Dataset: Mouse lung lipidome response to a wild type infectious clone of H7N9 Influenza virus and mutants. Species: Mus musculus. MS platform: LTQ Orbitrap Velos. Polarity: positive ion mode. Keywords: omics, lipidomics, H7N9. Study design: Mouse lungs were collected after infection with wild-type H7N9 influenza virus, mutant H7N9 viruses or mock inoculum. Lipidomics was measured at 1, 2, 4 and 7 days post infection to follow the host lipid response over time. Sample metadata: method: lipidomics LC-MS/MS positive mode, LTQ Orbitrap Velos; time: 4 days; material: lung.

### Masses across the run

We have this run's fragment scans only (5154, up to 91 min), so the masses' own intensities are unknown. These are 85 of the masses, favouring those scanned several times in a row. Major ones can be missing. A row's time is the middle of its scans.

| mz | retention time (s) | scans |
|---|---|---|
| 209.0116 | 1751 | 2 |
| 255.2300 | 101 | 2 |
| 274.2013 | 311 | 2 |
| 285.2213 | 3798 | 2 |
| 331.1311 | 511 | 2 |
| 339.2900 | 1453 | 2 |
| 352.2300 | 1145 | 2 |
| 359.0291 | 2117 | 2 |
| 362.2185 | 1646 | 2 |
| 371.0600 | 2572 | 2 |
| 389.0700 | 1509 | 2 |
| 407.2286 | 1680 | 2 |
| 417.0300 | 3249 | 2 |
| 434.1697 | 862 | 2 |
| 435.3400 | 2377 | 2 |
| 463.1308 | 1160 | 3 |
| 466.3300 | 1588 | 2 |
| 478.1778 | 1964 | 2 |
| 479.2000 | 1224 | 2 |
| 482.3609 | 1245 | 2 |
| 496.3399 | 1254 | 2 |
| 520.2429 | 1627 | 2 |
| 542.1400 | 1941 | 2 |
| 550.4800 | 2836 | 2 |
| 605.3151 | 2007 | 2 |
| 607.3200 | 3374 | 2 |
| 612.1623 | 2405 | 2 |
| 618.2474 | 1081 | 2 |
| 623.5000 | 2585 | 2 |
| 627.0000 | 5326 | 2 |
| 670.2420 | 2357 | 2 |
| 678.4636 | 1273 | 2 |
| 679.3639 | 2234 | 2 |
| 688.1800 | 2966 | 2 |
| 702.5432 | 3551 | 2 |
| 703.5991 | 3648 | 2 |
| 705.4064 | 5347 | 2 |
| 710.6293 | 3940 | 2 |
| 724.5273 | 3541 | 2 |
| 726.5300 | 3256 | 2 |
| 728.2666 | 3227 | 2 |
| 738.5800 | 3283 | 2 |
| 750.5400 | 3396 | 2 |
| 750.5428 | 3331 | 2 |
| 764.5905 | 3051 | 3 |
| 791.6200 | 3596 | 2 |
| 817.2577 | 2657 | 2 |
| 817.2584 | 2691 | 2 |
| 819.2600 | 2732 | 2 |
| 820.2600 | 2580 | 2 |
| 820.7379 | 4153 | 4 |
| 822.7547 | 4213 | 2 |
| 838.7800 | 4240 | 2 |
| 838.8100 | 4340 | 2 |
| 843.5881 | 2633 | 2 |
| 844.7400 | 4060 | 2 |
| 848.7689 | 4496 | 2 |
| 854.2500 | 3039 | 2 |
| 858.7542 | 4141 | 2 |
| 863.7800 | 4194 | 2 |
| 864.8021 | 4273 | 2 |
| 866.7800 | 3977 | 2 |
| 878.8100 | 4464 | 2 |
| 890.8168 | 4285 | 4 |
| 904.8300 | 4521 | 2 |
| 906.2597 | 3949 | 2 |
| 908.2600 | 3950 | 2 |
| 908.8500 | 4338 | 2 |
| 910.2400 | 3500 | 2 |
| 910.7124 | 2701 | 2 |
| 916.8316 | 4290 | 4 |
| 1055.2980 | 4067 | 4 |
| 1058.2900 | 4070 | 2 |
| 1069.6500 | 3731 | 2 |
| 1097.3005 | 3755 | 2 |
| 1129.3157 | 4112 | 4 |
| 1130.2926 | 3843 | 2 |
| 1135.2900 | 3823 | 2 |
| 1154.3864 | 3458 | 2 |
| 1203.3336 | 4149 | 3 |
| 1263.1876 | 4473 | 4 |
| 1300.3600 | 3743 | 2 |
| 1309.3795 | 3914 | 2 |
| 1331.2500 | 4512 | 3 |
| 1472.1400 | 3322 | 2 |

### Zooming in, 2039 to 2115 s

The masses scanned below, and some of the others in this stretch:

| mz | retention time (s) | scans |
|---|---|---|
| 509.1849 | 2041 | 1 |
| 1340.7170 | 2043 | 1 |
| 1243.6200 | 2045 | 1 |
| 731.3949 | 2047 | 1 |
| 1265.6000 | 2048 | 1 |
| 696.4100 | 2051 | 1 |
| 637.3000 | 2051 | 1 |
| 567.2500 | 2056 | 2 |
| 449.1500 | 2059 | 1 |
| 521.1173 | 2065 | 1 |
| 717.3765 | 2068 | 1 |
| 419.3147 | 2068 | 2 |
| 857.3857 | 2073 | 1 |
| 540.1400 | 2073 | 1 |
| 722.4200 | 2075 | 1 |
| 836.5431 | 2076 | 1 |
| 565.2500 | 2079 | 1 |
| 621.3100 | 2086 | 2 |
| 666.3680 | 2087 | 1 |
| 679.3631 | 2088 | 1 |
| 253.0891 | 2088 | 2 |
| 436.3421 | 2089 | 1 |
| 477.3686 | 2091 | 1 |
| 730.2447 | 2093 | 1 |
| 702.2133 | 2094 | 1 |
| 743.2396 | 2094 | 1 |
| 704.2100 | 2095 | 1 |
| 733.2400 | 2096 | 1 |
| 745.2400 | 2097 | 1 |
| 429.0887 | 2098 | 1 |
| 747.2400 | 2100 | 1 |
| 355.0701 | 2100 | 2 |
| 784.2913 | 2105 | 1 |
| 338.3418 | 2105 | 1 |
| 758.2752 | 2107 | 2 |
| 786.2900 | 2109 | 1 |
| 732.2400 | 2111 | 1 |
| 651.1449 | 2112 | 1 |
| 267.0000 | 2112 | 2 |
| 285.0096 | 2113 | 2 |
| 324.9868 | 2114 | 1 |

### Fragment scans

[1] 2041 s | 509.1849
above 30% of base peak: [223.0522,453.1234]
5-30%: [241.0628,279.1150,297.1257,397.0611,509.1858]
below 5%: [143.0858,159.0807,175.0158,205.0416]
Reads as metal adduct ion. (p = 0.66)

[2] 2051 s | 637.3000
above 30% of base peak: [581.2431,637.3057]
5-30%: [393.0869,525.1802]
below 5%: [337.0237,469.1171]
Formula: undetermined. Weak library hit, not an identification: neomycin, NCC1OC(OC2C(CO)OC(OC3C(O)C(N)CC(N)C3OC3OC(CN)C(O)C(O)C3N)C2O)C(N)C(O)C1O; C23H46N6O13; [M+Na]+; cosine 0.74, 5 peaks.

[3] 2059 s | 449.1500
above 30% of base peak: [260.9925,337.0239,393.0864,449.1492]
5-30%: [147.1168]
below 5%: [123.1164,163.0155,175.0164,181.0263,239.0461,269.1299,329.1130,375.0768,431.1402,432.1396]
Mass differences fit C4H8 to 393.0864. Small ions: 147.1168 C11H15+. Formula: undetermined. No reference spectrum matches.

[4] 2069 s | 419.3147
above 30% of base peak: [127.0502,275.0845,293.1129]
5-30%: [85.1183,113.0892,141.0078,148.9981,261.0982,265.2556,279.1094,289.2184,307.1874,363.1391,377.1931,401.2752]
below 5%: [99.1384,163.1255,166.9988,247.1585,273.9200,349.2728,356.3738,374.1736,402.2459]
Ion formula C26H43O4+; adduct and structure open. A better scan would help confirm this. Some main peaks are unassigned, so the spectrum may be mixed.

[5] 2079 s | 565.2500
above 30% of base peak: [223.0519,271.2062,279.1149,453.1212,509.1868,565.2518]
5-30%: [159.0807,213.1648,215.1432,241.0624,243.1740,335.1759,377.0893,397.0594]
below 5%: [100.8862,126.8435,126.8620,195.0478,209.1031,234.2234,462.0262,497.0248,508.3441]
Mass differences fit C4H8 to 509.1868. Ion formula probably C29H43O7P2+. (p = 0.58)

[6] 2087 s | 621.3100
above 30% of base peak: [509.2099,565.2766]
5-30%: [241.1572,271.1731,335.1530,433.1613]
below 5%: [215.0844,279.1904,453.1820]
Ion formula C33H51O7P2+; adduct and structure open. A better scan would help confirm this. Some main peaks are unassigned, so the spectrum may be mixed.

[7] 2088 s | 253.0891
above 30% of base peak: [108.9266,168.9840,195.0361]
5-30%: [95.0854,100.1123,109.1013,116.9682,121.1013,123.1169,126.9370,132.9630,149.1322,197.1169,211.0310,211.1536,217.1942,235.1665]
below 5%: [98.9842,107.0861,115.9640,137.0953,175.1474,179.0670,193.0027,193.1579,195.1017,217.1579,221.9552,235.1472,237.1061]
Small ions: 149.1322 C11H17+, 123.1169 C9H15+, 121.1013 C9H13+, 109.1013 C8H13+, 95.0854 C7H11+. Formula: undetermined. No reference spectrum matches.

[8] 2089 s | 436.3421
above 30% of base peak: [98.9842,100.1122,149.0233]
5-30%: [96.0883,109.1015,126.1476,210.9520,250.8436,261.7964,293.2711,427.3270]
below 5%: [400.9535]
Small ions: 109.1015 C8H13+, 100.1122 C6H14N+. Formula: undetermined. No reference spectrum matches.

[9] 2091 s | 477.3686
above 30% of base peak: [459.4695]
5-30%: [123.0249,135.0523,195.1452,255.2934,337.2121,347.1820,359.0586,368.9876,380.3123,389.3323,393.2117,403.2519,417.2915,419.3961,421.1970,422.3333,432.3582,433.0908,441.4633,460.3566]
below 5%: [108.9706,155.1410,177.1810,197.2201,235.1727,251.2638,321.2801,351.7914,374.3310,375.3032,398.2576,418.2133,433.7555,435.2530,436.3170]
Ion formula probably C28H49N2O4+. A better scan would help confirm this. Some main peaks are unassigned, so the spectrum may be mixed.

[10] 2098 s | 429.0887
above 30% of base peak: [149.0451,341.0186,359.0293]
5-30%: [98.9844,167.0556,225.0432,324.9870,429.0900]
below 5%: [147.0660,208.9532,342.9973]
Reads as siloxane background ion. (p = 0.95)

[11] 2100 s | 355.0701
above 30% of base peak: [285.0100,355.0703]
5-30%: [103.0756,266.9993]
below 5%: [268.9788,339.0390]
Reads as siloxane background ion. (p = 0.95)

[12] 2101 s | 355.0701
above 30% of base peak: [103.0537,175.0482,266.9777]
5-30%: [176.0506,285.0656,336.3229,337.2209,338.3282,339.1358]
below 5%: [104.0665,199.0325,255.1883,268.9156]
Reads as siloxane background ion. A better scan would help confirm this. (p = 0.93)

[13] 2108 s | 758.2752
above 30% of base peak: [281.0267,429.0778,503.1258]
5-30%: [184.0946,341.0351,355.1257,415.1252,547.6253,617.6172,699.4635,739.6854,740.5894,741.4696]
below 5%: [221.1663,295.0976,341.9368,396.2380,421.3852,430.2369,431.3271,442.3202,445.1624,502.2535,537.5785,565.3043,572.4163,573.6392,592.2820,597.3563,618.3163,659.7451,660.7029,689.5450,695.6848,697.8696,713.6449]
Reads as siloxane background ion. A better scan would help confirm this. (p = 0.93)

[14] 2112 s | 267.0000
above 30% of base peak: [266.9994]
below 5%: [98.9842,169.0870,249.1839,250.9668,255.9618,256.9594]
Reads as inorganic or metal-containing ion. (p = 0.80)

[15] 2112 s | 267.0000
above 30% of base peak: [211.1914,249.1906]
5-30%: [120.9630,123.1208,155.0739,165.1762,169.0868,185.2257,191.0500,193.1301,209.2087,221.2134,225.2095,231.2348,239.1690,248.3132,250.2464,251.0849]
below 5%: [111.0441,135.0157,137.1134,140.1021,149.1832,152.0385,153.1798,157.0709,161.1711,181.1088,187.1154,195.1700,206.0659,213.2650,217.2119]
Reads as inorganic or metal-containing ion. A better scan would help confirm this. (p = 0.78)

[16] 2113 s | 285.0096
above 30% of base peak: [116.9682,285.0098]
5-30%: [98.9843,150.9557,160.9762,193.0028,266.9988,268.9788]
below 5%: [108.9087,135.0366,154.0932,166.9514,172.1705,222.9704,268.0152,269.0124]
Reads as inorganic or metal-containing ion. (p = 0.80)

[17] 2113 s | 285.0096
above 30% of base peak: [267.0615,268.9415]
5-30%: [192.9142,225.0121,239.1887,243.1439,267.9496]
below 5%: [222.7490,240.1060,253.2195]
Reads as inorganic or metal-containing ion. A better scan would help confirm this. (p = 0.78)

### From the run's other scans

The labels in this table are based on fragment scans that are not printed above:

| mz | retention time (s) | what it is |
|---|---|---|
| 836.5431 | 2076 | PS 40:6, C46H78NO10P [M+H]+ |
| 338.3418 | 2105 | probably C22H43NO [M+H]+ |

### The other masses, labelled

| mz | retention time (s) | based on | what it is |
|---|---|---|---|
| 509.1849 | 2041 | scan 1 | probably a metal adduct ion |
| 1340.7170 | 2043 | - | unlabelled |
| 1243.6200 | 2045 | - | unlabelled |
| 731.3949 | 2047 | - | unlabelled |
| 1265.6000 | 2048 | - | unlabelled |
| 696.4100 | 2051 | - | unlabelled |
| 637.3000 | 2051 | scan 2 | unlabelled |
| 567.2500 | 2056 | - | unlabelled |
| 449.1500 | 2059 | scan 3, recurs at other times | unlabelled (perhaps background, or a peak's tail) |
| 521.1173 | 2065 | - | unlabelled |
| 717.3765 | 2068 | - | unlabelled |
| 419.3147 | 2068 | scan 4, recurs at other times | probably C26H43O4+ (the spectrum may be mixed) (perhaps background, or a peak's tail) |
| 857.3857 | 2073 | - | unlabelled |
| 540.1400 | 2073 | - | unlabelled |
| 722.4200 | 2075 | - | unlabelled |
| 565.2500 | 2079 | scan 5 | tentatively C29H43O7P2+ |
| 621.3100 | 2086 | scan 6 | probably C33H51O7P2+ (the spectrum may be mixed) |
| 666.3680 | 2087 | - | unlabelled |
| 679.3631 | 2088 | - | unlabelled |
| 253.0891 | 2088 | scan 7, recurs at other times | unlabelled (perhaps background, or a peak's tail) |
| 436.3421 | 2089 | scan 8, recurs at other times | unlabelled (perhaps background, or a peak's tail) |
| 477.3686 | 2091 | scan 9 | tentatively C28H49N2O4+ (the spectrum may be mixed) |
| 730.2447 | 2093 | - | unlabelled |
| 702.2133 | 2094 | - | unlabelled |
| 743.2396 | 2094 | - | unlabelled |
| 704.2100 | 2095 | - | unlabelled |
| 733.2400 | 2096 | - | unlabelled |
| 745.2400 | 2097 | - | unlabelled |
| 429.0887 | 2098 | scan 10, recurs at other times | probably a siloxane background ion (perhaps background, or a peak's tail) |
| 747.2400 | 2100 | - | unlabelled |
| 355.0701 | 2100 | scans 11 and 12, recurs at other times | probably a siloxane background ion (perhaps background, or a peak's tail) |
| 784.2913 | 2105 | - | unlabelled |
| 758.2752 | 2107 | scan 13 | probably a siloxane background ion |
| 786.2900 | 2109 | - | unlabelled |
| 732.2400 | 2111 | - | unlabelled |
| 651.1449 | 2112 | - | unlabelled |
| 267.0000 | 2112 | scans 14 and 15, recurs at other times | probably an inorganic or metal-containing ion (perhaps background, or a peak's tail) |
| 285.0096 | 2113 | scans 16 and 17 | probably an inorganic or metal-containing ion |
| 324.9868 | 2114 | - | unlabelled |